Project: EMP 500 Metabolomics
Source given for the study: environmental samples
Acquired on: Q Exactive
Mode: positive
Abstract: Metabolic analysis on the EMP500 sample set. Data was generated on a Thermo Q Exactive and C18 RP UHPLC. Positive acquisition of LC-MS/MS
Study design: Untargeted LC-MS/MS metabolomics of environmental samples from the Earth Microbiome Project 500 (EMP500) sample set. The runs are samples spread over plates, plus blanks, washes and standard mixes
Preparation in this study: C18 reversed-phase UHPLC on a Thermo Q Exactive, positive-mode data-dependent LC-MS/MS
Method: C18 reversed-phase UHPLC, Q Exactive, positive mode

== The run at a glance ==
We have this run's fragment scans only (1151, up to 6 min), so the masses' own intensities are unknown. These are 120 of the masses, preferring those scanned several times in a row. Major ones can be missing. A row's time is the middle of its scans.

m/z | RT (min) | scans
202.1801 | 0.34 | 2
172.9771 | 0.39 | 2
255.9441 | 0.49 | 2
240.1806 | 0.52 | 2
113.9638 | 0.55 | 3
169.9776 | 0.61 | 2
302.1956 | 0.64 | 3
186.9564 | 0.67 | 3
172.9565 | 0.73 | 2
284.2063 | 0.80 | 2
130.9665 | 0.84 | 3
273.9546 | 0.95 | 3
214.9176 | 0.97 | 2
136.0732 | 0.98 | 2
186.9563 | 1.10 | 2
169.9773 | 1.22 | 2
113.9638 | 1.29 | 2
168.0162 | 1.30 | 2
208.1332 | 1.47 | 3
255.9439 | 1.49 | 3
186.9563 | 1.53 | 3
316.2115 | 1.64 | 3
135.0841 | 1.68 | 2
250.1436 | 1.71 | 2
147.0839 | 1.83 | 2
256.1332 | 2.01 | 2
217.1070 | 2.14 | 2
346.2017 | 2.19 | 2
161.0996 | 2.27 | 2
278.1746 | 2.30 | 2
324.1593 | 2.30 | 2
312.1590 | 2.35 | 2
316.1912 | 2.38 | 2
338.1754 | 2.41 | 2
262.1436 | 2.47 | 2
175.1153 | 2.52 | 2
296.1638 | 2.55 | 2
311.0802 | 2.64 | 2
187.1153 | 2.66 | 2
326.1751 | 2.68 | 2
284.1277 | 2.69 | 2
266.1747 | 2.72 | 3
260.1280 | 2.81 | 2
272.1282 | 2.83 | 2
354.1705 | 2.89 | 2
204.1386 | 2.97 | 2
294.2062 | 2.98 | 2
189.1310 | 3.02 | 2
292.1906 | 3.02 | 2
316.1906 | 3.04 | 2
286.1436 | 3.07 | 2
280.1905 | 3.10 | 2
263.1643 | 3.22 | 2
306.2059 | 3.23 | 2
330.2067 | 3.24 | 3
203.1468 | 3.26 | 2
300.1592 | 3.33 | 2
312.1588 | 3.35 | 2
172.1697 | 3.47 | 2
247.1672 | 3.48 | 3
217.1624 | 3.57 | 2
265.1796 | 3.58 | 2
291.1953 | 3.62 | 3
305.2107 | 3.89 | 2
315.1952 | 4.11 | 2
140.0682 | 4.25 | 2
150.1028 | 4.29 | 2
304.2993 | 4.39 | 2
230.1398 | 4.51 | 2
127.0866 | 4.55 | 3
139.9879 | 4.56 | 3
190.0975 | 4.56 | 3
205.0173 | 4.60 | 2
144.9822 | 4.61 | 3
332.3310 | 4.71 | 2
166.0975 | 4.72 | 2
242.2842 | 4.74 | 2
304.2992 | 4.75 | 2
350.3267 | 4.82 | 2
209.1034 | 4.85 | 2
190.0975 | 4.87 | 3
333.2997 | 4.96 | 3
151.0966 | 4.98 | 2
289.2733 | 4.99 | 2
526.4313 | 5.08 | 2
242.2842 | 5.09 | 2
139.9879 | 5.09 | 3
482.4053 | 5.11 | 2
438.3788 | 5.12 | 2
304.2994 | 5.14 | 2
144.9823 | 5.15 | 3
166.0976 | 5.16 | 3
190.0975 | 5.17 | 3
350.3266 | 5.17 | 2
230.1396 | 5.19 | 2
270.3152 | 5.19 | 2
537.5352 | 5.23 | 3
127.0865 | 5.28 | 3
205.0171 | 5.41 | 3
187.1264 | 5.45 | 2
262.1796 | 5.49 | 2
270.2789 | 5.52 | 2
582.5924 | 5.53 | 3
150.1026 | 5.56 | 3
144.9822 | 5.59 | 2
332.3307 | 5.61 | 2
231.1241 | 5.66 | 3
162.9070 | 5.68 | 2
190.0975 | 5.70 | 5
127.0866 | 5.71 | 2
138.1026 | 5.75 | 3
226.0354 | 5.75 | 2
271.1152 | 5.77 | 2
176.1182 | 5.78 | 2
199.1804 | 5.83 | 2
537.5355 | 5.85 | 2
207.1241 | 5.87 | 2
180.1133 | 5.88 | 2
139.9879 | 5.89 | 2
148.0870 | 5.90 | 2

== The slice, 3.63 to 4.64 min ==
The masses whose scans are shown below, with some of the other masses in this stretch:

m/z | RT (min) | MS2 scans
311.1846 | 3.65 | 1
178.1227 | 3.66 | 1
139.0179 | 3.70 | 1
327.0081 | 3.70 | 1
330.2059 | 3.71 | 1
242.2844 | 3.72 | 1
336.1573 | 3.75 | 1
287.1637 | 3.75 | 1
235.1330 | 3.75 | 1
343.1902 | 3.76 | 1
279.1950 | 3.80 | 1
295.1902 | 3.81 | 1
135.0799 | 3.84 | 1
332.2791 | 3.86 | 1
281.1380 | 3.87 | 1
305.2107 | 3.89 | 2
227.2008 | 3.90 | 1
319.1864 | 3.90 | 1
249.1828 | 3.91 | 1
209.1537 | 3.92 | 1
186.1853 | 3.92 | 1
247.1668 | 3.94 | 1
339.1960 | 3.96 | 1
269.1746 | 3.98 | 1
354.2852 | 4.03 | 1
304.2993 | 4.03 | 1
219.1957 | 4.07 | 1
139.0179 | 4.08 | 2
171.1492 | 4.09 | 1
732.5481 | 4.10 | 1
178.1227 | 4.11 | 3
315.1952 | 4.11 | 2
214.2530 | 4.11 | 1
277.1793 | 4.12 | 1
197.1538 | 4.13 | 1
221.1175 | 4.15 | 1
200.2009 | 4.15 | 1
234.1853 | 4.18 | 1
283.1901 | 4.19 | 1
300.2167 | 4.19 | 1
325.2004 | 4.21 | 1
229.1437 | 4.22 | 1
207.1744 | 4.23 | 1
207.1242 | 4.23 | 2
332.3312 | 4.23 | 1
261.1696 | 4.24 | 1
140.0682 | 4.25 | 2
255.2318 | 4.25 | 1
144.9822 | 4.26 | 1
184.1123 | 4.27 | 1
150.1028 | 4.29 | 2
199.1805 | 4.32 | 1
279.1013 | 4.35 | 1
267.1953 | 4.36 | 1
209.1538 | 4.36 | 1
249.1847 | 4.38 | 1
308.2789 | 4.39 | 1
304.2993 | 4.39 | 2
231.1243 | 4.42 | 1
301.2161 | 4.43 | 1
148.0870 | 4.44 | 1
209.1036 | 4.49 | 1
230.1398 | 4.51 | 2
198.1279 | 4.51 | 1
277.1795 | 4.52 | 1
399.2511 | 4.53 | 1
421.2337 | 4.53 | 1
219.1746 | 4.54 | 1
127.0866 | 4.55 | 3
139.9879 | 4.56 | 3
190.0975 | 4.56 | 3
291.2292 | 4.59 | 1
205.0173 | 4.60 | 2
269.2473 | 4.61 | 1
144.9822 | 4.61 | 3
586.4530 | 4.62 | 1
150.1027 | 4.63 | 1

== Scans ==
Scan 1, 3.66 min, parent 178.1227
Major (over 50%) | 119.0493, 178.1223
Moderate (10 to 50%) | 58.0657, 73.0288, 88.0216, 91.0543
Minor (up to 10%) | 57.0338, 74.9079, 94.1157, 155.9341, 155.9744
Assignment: The ion is C11H16NO+. Estimated probability 1.00.
Ranked candidates for C11H16NO [M]+: 0.40 trimethyl(phenacyl)azanium, C[N+](C)(C)CC(=O)c1ccccc1; 0.14 (2-formylphenyl)methyl-trimethylazanium, C[N+](C)(C)Cc1ccccc1C=O; 0.10 (3-formylphenyl)methyl-trimethylazanium, C[N+](C)(C)Cc1cccc(C=O)c1; 0.03 (4-formylphenyl)methyl-trimethylazanium, C[N+](C)(C)Cc1ccc(C=O)cc1; 0.33 none of these
Fragment ions: m/z 57.0338 C3H5O+; m/z 58.0657 C3H8N+; m/z 91.0543 C7H7+; m/z 119.0493 C8H7O+; m/z 178.1223 precursor

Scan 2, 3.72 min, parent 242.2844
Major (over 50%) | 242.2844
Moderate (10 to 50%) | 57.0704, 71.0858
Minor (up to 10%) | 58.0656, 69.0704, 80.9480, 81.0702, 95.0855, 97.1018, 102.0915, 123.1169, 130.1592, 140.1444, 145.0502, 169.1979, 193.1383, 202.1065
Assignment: The ion is C16H36N+. Estimated probability 1.00. Likely class: Organonitrogen compounds.
Fragment ions: m/z 57.0704 C4H9+; m/z 58.0656 C3H8N+; m/z 69.0704 C5H9+; m/z 71.0858 C5H11+; m/z 97.1018 C7H13+; m/z 130.1592 C8H20N+; m/z 242.2844 precursor

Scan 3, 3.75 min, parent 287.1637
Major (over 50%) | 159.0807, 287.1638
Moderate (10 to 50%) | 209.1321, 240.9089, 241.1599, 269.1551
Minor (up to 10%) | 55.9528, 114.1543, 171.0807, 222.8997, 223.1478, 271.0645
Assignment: C18H23O3+; most likely C18H22O3 as [M+H]+. No structure assigned. Estimated probability 0.93. Likely class: Prenol lipids.
Ranked candidates for C18H22O3 [M+H]+: 0.31 Cc1ccc2c(c1)C(=O)CC1C(C)(C(=O)O)CCCC21C; 0.04 Cc1ccc2c(c1)C1(C)CCCC(C)(C(=O)O)C1CC2=O (in silico); 0.04 C=C1CC2C(C)(C(=O)O)CCCC2(C)c2cc(O)ccc21; 0.61 none of these
Fragment ions: m/z 159.0807 C11H11O+; m/z 171.0807 C12H11O+; m/z 209.1321 C16H17+; m/z 223.1478 C17H19+; m/z 241.1599 C17H21O+; m/z 269.1551 C18H21O2+; m/z 287.1638 precursor

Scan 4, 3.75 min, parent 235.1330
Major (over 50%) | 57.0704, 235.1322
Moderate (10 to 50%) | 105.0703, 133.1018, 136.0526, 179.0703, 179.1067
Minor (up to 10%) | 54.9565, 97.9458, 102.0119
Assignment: The ion is C14H19O3+. Estimated probability 0.99.
Fragment ions: m/z 57.0704 C4H9+; m/z 105.0703 C8H9+; m/z 133.1018 C10H13+; m/z 136.0526 C8H8O2+•; m/z 179.0703 C10H11O3+; m/z 179.1067 C11H15O2+; m/z 235.1322 precursor

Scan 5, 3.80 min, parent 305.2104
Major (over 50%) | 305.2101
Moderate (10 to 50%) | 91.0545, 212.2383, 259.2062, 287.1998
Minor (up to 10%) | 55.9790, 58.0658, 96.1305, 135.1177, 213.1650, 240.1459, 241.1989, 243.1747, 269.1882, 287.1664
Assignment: The ion is C19H29O3+. Estimated probability 0.97.
Fragment ions: m/z 91.0545 C7H7+; m/z 135.1177 C10H15+; m/z 213.1650 C16H21+; m/z 243.1747 C17H23O+; m/z 259.2062 C18H27O+; m/z 287.1998 C19H27O2+; m/z 305.2101 precursor

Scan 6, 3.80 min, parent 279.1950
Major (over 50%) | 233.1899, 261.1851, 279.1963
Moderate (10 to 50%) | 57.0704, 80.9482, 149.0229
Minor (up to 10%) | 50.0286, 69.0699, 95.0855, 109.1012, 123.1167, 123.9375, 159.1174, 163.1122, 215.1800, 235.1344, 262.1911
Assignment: The ion is C17H27O3+. Estimated probability 0.96.
Fragment ions: m/z 57.0704 C4H9+; m/z 69.0699 C5H9+; m/z 95.0855 C7H11+; m/z 109.1012 C8H13+; m/z 123.1167 C9H15+; m/z 159.1174 C12H15+; m/z 163.1122 C11H15O+; m/z 215.1800 C16H23+; m/z 233.1899 C16H25O+; m/z 235.1344 C14H19O3+; m/z 261.1851 C17H25O2+; m/z 279.1963 precursor

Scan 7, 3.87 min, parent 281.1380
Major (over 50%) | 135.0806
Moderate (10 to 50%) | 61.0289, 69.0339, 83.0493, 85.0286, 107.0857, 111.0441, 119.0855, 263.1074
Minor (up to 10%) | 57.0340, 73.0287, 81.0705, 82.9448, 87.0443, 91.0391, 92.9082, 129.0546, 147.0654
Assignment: The ion is C15H21O5+. Estimated probability 1.00.
Ranked candidates for C15H22O6 [M+H-H2O]+: 0.27 Cc1ccc(C2OC(CO)C(O)C(C(O)CO)O2)cc1C; 0.09 Cc1ccc(C2OCC(O)C(C(O)C(O)CO)O2)cc1C; 0.07 Cc1ccc(C2OCC(O)C(C(O)C(O)CO)O2)c(C)c1; 0.57 none of these
Fragment ions: m/z 57.0340 C3H5O+; m/z 61.0289 C2H5O2+; m/z 69.0339 C4H5O+; m/z 83.0493 C5H7O+; m/z 85.0286 C4H5O2+; m/z 91.0391 C3H7O3+; m/z 107.0857 C8H11+; m/z 111.0441 C6H7O2+; m/z 119.0855 C9H11+; m/z 129.0546 C6H9O3+; m/z 135.0806 C9H11O+

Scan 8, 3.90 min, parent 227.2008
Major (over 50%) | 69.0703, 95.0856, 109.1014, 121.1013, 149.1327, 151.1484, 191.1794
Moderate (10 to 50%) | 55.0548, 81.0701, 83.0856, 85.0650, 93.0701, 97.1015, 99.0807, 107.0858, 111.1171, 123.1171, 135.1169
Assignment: C14H27O2+; most likely C14H26O2 as [M+H]+. No structure assigned. Estimated probability 0.95.
Fragment ions: m/z 55.0548 C4H7+; m/z 69.0703 C5H9+; m/z 81.0701 C6H9+; m/z 83.0856 C6H11+; m/z 85.0650 C5H9O+; m/z 93.0701 C7H9+; m/z 95.0856 C7H11+; m/z 97.1015 C7H13+; m/z 99.0807 C6H11O+; m/z 107.0858 C8H11+; m/z 109.1014 C8H13+; m/z 111.1171 C8H15+; m/z 121.1013 C9H13+; m/z 123.1171 C9H15+; m/z 149.1327 C11H17+; m/z 151.1484 C11H19+; m/z 191.1794 C14H23+

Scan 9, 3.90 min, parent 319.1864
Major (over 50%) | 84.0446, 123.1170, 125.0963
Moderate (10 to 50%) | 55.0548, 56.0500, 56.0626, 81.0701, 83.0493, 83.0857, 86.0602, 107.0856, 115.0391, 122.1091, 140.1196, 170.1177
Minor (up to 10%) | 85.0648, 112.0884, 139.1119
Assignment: C14H27N2O6+ fits the precursor's mass; [M+H]+ of C14H26N2O6. Structure not assigned.
Fragment ions: m/z 55.0548 C4H7+; m/z 56.0500 C3H6N+; m/z 81.0701 C6H9+; m/z 83.0493 C5H7O+; m/z 83.0857 C6H11+; m/z 84.0446 C4H6NO+; m/z 85.0648 C5H9O+; m/z 86.0602 C4H8NO+; m/z 107.0856 C8H11+; m/z 115.0391 C5H7O3+; m/z 123.1170 C9H15+; m/z 125.0963 C8H13O+; m/z 139.1119 C9H15O+; m/z 170.1177 C9H16NO2+

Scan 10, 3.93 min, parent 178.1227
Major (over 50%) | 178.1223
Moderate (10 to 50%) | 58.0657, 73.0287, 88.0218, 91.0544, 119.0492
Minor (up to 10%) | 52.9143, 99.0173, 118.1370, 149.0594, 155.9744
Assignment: The ion is C11H16NO+. Estimated probability 1.00.
Ranked candidates for C11H16NO [M]+: 0.40 trimethyl(phenacyl)azanium, C[N+](C)(C)CC(=O)c1ccccc1; 0.14 (2-formylphenyl)methyl-trimethylazanium, C[N+](C)(C)Cc1ccccc1C=O; 0.10 (3-formylphenyl)methyl-trimethylazanium, C[N+](C)(C)Cc1cccc(C=O)c1; 0.03 (4-formylphenyl)methyl-trimethylazanium, C[N+](C)(C)Cc1ccc(C=O)cc1; 0.33 none of these
Fragment ions: m/z 58.0657 C3H8N+; m/z 91.0544 C7H7+; m/z 119.0492 C8H7O+; m/z 178.1223 precursor

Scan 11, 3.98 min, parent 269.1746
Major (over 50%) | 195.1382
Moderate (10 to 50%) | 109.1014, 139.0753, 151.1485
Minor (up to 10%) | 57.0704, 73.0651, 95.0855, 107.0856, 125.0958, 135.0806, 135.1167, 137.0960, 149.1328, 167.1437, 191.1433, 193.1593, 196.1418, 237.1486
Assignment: C15H25O4+; most likely C15H24O4 as [M+H]+. No structure assigned. Estimated probability 0.91.
Fragment ions: m/z 57.0704 C4H9+; m/z 73.0651 C4H9O+; m/z 95.0855 C7H11+; m/z 107.0856 C8H11+; m/z 109.1014 C8H13+; m/z 125.0958 C8H13O+; m/z 135.0806 C9H11O+; m/z 137.0960 C9H13O+; m/z 139.0753 C8H11O2+; m/z 149.1328 C11H17+; m/z 151.1485 C11H19+; m/z 167.1437 C11H19O+; m/z 191.1433 C13H19O+; m/z 193.1593 C13H21O+; m/z 195.1382 C12H19O2+

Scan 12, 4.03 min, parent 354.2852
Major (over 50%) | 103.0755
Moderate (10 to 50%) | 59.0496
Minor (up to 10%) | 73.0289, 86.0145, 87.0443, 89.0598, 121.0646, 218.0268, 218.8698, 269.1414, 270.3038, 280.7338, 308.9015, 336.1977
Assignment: C17H40NO6+; most likely C17H36O6 as [M+NH4]+. No structure assigned. Estimated probability 0.90. Likely class: Organooxygen compounds.
Ranked candidates for C17H36O6 [M+NH4]+: 0.42 CCCCOCCOCCOCOCCOCCOCCCC; 0.58 none of these
Fragment ions: m/z 59.0496 C3H7O+; m/z 87.0443 C4H7O2+; m/z 89.0598 C4H9O2+; m/z 103.0755 C5H11O2+

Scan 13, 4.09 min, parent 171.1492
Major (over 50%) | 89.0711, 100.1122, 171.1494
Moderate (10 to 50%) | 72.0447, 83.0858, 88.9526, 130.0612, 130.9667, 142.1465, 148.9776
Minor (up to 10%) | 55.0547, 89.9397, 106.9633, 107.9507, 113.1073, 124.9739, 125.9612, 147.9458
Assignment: C9H19N2O+; most likely C9H18N2O as [M+H]+. No structure assigned. Estimated probability 0.90.
Ranked candidates for C9H18N2O [M+H]+: 0.33 3-Cyclohexyl-1,1-dimethylurea, CN(C)C(=O)NC1CCCCC1; 0.04 1-Cyclohexyl-3-ethylurea, CCNC(=O)NC1CCCCC1; 0.63 none of these
Fragment ions: m/z 55.0547 C4H7+; m/z 72.0447 C3H6NO+; m/z 83.0858 C6H11+; m/z 89.0711 C3H9N2O+; m/z 100.1122 C6H14N+; m/z 113.1073 C6H13N2+; m/z 171.1494 precursor

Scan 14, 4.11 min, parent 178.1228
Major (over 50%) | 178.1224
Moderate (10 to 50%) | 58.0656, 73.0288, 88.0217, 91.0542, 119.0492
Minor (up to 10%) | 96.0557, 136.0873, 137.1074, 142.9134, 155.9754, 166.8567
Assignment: The ion is C11H16NO+. Estimated probability 1.00.
Ranked candidates for C11H16NO [M]+: 0.40 trimethyl(phenacyl)azanium, C[N+](C)(C)CC(=O)c1ccccc1; 0.14 (2-formylphenyl)methyl-trimethylazanium, C[N+](C)(C)Cc1ccccc1C=O; 0.10 (3-formylphenyl)methyl-trimethylazanium, C[N+](C)(C)Cc1cccc(C=O)c1; 0.03 (4-formylphenyl)methyl-trimethylazanium, C[N+](C)(C)Cc1ccc(C=O)cc1; 0.33 none of these
Fragment ions: m/z 58.0656 C3H8N+; m/z 91.0542 C7H7+; m/z 119.0492 C8H7O+; m/z 178.1224 precursor

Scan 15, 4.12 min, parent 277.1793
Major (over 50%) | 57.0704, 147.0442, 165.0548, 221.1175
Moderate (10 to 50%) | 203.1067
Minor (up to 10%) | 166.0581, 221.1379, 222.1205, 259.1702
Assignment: The ion is C17H25O3+. Estimated probability 1.00. Likely class: Cinnamic acids and derivatives.
Fragment ions: m/z 57.0704 C4H9+; m/z 147.0442 C9H7O2+; m/z 165.0548 C9H9O3+; m/z 203.1067 C13H15O2+; m/z 221.1175 C13H17O3+

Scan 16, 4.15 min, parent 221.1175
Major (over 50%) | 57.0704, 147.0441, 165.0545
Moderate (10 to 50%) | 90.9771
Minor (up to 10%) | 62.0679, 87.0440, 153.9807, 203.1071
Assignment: The ion is C13H17O3+. Estimated probability 1.00. Likely class: Cinnamic acids and derivatives.
Fragment ions: m/z 57.0704 C4H9+; m/z 87.0440 C4H7O2+; m/z 147.0441 C9H7O2+; m/z 165.0545 C9H9O3+; m/z 203.1071 C13H15O2+

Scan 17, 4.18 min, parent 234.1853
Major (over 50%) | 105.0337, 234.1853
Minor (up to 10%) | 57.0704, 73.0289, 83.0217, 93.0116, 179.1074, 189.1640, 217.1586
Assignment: The ion is C15H24NO+. Estimated probability 1.00. Likely class: Benzene and substituted derivatives.
Fragment ions: m/z 57.0704 C4H9+; m/z 105.0337 C7H5O+; m/z 189.1640 C14H21+; m/z 217.1586 C15H21O+; m/z 234.1853 precursor

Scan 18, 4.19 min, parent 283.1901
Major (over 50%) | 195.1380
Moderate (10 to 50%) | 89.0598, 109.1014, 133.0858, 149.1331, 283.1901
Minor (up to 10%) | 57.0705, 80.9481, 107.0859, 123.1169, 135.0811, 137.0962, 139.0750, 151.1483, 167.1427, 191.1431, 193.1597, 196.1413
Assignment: C16H27O4+; most likely C16H26O4 as [M+H]+. No structure assigned. Estimated probability 0.91.
Fragment ions: m/z 57.0705 C4H9+; m/z 107.0859 C8H11+; m/z 109.1014 C8H13+; m/z 123.1169 C9H15+; m/z 135.0811 C9H11O+; m/z 137.0962 C9H13O+; m/z 139.0750 C8H11O2+; m/z 149.1331 C11H17+; m/z 151.1483 C11H19+; m/z 167.1427 C11H19O+; m/z 191.1431 C13H19O+; m/z 193.1597 C13H21O+; m/z 195.1380 C12H19O2+; m/z 283.1901 precursor

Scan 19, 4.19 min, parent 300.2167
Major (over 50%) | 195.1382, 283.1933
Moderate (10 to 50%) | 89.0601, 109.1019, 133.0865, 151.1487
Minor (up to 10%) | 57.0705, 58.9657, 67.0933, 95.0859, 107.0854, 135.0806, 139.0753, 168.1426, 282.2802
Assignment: Comes out with scan 18, and together they fit one molecule, C16H26O4, as [M+H]+ there and [M+NH4]+ here. The ion is then C16H30NO4+.
Fragment ions: m/z 57.0705 C4H9+; m/z 95.0859 C7H11+; m/z 107.0854 C8H11+; m/z 109.1019 C8H13+; m/z 135.0806 C9H11O+; m/z 139.0753 C8H11O2+; m/z 151.1487 C11H19+; m/z 195.1382 C12H19O2+

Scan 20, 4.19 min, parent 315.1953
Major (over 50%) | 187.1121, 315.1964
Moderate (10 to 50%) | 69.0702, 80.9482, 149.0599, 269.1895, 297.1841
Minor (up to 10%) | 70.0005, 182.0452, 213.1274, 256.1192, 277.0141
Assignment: The ion is C20H27O3+. Estimated probability 0.99. Likely class: Prenol lipids.
Fragment ions: m/z 69.0702 C5H9+; m/z 149.0599 C9H9O2+; m/z 187.1121 C13H15O+; m/z 213.1274 C15H17O+; m/z 269.1895 C19H25O+; m/z 297.1841 C20H25O2+; m/z 315.1964 precursor

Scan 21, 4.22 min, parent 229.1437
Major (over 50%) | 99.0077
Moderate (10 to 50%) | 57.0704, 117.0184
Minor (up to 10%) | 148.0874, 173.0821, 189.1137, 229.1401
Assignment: C12H21O4+; most likely C12H20O4 as [M+H]+. No structure assigned. Estimated probability 0.99. Likely class: Fatty Acyls.
Fragment ions: m/z 57.0704 C4H9+; m/z 99.0077 C4H3O3+; m/z 117.0184 C4H5O4+

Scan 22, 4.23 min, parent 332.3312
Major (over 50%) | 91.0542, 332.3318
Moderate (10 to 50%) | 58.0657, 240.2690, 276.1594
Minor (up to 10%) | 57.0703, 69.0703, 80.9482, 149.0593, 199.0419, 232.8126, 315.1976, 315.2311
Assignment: The ion is C23H42N+. Estimated probability 1.00. Likely class: Benzene and substituted derivatives.
Fragment ions: m/z 57.0703 C4H9+; m/z 58.0657 C3H8N+; m/z 69.0703 C5H9+; m/z 91.0542 C7H7+; m/z 240.2690 C16H34N+; m/z 332.3318 precursor

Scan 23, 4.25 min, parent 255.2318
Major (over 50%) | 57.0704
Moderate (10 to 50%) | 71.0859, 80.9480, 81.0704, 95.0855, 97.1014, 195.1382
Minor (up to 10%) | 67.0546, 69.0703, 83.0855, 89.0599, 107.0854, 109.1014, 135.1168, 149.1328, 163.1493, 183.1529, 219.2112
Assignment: The ion is C16H31O2+. Estimated probability 1.00.
Fragment ions: m/z 57.0704 C4H9+; m/z 67.0546 C5H7+; m/z 69.0703 C5H9+; m/z 71.0859 C5H11+; m/z 81.0704 C6H9+; m/z 83.0855 C6H11+; m/z 95.0855 C7H11+; m/z 97.1014 C7H13+; m/z 107.0854 C8H11+; m/z 109.1014 C8H13+; m/z 135.1168 C10H15+; m/z 219.2112 C16H27+

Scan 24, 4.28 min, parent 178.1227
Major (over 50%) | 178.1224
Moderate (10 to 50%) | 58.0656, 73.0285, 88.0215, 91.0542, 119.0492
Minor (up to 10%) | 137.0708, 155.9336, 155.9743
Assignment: The ion is C11H16NO+. Estimated probability 1.00.
Ranked candidates for C11H16NO [M]+: 0.40 trimethyl(phenacyl)azanium, C[N+](C)(C)CC(=O)c1ccccc1; 0.14 (2-formylphenyl)methyl-trimethylazanium, C[N+](C)(C)Cc1ccccc1C=O; 0.10 (3-formylphenyl)methyl-trimethylazanium, C[N+](C)(C)Cc1cccc(C=O)c1; 0.03 (4-formylphenyl)methyl-trimethylazanium, C[N+](C)(C)Cc1ccc(C=O)cc1; 0.33 none of these
Fragment ions: m/z 58.0656 C3H8N+; m/z 91.0542 C7H7+; m/z 119.0492 C8H7O+; m/z 178.1224 precursor

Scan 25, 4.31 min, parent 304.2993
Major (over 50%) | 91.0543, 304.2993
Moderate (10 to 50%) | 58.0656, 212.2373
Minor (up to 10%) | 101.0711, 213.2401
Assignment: [M]+ of C21H38N: Benzododecinium, CCCCCCCCCCCC[N+](C)(C)Cc1ccccc1, or an isomer much like it. Estimated probability 0.97. Likely class: Benzene and substituted derivatives.
Fragment ions: m/z 58.0656 C3H8N+; m/z 91.0543 C7H7+; m/z 212.2373 C14H30N+; m/z 304.2993 precursor

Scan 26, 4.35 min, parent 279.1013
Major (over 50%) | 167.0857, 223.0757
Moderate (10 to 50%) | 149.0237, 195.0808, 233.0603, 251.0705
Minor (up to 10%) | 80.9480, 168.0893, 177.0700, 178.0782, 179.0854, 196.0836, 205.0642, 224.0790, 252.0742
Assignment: C18H15O3+; most likely C18H14O3 as [M+H]+. No structure assigned. Estimated probability 0.96.
Ranked candidates for C18H14O3 [M+H]+: 0.34 2-ethoxy-3-phenylnaphthalene-1,4-dione, CCOC1=C(c2ccccc2)C(=O)c2ccccc2C1=O; 0.12 2-ethoxy-6-phenylnaphthalene-1,4-dione, CCOC1=CC(=O)c2cc(-c3ccccc3)ccc2C1=O; 0.05 2-(4-ethoxyphenyl)naphthalene-1,4-dione, CCOc1ccc(C2=CC(=O)c3ccccc3C2=O)cc1; 0.03 2-ethoxy-5-phenylnaphthalene-1,4-dione, CCOC1=CC(=O)c2c(cccc2-c2ccccc2)C1=O; 0.46 none of these
Fragment ions: m/z 149.0237 C8H5O3+; m/z 167.0857 C13H11+; m/z 179.0854 C14H11+; m/z 195.0808 C14H11O+; m/z 223.0757 C15H11O2+; m/z 233.0603 C16H9O2+; m/z 251.0705 C16H11O3+

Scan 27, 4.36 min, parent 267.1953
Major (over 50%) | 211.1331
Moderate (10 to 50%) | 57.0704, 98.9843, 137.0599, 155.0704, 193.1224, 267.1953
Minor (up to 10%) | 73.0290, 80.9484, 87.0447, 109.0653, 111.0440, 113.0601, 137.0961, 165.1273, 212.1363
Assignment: The ion is C16H27O3+. Estimated probability 0.99.
Fragment ions: m/z 57.0704 C4H9+; m/z 111.0440 C6H7O2+; m/z 137.0599 C8H9O2+; m/z 137.0961 C9H13O+; m/z 155.0704 C8H11O3+; m/z 165.1273 C11H17O+; m/z 193.1224 C12H17O2+; m/z 211.1331 C12H19O3+; m/z 267.1953 precursor

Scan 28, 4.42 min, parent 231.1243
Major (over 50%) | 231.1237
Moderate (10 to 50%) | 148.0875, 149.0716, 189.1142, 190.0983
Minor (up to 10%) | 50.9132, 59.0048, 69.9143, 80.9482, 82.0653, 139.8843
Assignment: The ion is C12H15N4O+. Estimated probability 1.00.
Fragment ions: m/z 82.0653 C5H8N+; m/z 148.0875 C8H10N3+; m/z 149.0716 C8H9N2O+; m/z 189.1142 C10H13N4+; m/z 190.0983 C10H12N3O+; m/z 231.1237 precursor

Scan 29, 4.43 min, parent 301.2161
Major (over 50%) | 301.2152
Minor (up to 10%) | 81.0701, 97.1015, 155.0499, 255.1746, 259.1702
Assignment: The ion is C20H29O2+. Estimated probability 0.99.
Fragment ions: m/z 81.0701 C6H9+; m/z 97.1015 C7H13+; m/z 155.0499 C11H7O+; m/z 255.1746 C18H23O+; m/z 259.1702 C17H23O2+; m/z 301.2152 precursor

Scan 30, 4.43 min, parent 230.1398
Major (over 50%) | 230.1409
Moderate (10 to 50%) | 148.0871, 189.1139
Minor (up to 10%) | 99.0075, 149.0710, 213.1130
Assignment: The ion is C12H16N5+. Estimated probability 0.91.
Fragment ions: m/z 148.0871 C8H10N3+; m/z 189.1139 C10H13N4+; m/z 213.1130 C12H13N4+; m/z 230.1409 precursor

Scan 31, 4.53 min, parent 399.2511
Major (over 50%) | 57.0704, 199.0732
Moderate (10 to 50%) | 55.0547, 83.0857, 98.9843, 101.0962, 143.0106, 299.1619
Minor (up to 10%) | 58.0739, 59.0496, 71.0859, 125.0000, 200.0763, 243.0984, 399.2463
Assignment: [M+H]+ of C18H39O7P: Tri(butoxyethyl)phosphate, CCCCOCCOP(=O)(OCCOCCCC)OCCOCCCC. Estimated probability 0.97. Likely class: Organic phosphoric acids and derivatives.
Ranked candidates for C18H39O7P [M+H]+: 0.97 Tri(butoxyethyl)phosphate, CCCCOCCOP(=O)(OCCOCCCC)OCCOCCCC; 0.03 none of these
Fragment ions: m/z 55.0547 C4H7+; m/z 57.0704 C4H9+; m/z 59.0496 C3H7O+; m/z 71.0859 C5H11+; m/z 83.0857 C6H11+; m/z 98.9843 H4O4P+; m/z 101.0962 C6H13O+; m/z 125.0000 C2H6O4P+; m/z 143.0106 C2H8O5P+; m/z 199.0732 C6H16O5P+; m/z 299.1619 C12H28O6P+; m/z 399.2463 precursor

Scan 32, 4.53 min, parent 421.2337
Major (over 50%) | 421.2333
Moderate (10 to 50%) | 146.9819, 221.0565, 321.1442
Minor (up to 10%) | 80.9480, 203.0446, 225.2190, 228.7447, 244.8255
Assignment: Comes out with scan 31, and together they fit one molecule, C18H39O7P, as [M+H]+ there and [M+Na]+ here. That would make the ion C18H39NaO7P+.
Ranked candidates for C18H39O7P [M+Na]+: 0.17 Tri(butoxyethyl)phosphate, CCCCOCCOP(=O)(OCCOCCCC)OCCOCCCC; 0.83 none of these
Fragment ions: m/z 146.9819 C2H5NaO4P+; m/z 203.0446 C6H13NaO4P+; m/z 321.1442 C12H27NaO6P+; m/z 421.2333 precursor

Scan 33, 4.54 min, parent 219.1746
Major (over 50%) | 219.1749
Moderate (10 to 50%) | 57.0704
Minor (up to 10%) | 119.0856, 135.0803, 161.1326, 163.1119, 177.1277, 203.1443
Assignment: The ion is C15H23O+. Estimated probability 1.00.
Fragment ions: m/z 57.0704 C4H9+; m/z 119.0856 C9H11+; m/z 135.0803 C9H11O+; m/z 161.1326 C12H17+; m/z 163.1119 C11H15O+; m/z 177.1277 C12H17O+; m/z 203.1443 C14H19O+; m/z 219.1749 precursor

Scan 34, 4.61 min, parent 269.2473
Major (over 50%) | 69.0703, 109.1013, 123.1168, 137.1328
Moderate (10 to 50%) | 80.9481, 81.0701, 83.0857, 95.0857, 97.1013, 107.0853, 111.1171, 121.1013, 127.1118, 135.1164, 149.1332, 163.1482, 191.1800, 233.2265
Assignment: C17H33O2+; most likely C17H32O2 as [M+H]+. No structure assigned. Estimated probability 0.85.
Ranked candidates for C17H32O2 [M+H]+: 0.16 CC(O)CC1C(C)(O)CCC2C(C)(C)CCCC21C; 0.84 none of these
Fragment ions: m/z 69.0703 C5H9+; m/z 81.0701 C6H9+; m/z 83.0857 C6H11+; m/z 95.0857 C7H11+; m/z 97.1013 C7H13+; m/z 107.0853 C8H11+; m/z 109.1013 C8H13+; m/z 111.1171 C8H15+; m/z 121.1013 C9H13+; m/z 123.1168 C9H15+; m/z 127.1118 C8H15O+; m/z 135.1164 C10H15+; m/z 137.1328 C10H17+; m/z 191.1800 C14H23+; m/z 233.2265 C17H29+

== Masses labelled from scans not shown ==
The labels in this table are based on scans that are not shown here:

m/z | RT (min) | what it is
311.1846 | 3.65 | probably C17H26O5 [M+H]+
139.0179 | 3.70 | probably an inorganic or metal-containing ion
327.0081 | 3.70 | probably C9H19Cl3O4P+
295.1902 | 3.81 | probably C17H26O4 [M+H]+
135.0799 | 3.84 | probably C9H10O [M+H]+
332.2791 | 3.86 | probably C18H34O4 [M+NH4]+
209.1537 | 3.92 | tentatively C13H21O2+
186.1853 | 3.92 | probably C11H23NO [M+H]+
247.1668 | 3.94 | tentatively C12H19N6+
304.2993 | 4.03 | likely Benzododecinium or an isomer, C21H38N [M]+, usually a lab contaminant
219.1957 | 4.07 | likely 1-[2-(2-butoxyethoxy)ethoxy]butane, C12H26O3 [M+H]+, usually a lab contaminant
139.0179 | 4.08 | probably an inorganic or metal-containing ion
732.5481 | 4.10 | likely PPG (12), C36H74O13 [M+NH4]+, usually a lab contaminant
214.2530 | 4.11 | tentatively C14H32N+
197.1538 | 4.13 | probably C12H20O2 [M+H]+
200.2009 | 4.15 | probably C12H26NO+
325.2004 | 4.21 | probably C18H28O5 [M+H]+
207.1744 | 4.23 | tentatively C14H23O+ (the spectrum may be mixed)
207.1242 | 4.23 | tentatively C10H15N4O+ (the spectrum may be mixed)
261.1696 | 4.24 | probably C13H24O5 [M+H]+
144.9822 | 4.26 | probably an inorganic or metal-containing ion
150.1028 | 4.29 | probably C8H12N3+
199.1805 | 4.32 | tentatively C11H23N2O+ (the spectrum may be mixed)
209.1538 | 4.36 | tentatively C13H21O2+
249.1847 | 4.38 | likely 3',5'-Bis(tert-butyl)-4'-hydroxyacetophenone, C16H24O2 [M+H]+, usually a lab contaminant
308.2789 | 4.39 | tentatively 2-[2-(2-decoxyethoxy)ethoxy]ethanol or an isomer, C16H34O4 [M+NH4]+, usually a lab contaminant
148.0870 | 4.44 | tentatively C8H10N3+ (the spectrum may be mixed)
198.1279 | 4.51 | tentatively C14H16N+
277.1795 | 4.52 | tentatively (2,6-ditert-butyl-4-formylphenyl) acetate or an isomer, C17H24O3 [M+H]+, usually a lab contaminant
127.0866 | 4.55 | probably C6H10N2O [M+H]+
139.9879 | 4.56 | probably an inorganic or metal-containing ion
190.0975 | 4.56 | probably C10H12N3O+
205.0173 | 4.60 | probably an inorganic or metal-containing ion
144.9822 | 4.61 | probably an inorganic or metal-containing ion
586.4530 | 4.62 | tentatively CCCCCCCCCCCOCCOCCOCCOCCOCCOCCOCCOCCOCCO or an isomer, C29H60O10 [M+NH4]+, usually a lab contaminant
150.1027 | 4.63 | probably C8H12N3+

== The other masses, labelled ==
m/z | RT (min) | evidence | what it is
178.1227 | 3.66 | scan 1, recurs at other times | C11H16NO+ (perhaps background, or a peak's tail)
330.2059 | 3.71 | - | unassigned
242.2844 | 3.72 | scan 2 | C16H36N+
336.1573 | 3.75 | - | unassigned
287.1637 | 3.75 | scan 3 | probably C18H22O3 [M+H]+
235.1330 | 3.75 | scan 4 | C14H19O3+
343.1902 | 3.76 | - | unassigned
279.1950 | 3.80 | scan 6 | C17H27O3+
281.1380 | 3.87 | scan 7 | C15H21O5+
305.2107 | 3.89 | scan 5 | C19H29O3+
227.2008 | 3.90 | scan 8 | probably C14H26O2 [M+H]+
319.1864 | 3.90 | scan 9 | probably C14H26N2O6 [M+H]+
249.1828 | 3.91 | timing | probably [M+Na]+ of the molecule that gives 227.2008 (C14H26O2)
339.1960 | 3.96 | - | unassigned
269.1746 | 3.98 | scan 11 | probably C15H24O4 [M+H]+
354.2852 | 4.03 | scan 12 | probably C17H36O6 [M+NH4]+
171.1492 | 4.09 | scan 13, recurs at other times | probably C9H18N2O [M+H]+ (perhaps background, or a peak's tail)
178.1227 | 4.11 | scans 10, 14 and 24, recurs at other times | C11H16NO+ (perhaps background, or a peak's tail)
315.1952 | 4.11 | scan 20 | C20H27O3+
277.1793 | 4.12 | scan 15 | C17H25O3+
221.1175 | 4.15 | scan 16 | C13H17O3+
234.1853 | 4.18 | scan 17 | C15H24NO+
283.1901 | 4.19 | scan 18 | probably C16H26O4 [M+H]+
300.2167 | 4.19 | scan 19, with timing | probably [M+NH4]+ of the molecule that gives 283.1901 (C16H26O4)
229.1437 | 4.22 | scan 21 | probably C12H20O4 [M+H]+
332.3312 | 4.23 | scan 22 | C23H42N+
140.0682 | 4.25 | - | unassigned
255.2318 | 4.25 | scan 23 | C16H31O2+
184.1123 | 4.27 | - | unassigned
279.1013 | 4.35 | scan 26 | probably C18H14O3 [M+H]+
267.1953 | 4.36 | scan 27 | C16H27O3+
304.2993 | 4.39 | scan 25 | Benzododecinium or an isomer, C21H38N [M]+, usually a lab contaminant
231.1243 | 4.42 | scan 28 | C12H15N4O+
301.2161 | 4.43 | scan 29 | C20H29O2+
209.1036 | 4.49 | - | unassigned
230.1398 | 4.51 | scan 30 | C12H16N5+
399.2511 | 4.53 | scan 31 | Tri(butoxyethyl)phosphate, C18H39O7P [M+H]+, usually a lab contaminant
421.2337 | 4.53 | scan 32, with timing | probably [M+Na]+ of the molecule that gives 399.2511 (Tri(butoxyethyl)phosphate), usually a lab contaminant
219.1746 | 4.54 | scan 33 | C15H23O+
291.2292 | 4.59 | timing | probably [M+Na]+ of the molecule that gives 269.2473 (C17H32O2)
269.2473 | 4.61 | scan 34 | probably C17H32O2 [M+H]+

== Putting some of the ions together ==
- At 3.90 min, 2 masses probably come from one molecule, C14H26O2: 227.2008 [M+H]+ and 249.1828 [M+Na]+.
- At 4.19 min, 2 masses probably come from one molecule, C16H26O4: 283.1901 [M+H]+ and 300.2167 [M+NH4]+.
- At 4.53 min, 2 masses probably come from one molecule, Tri(butoxyethyl)phosphate (C18H39O7P), usually a lab contaminant: 399.2511 [M+H]+ and 421.2337 [M+Na]+.
- At 4.61 min, 2 masses probably come from one molecule, C17H32O2: 269.2473 [M+H]+ and 291.2292 [M+Na]+.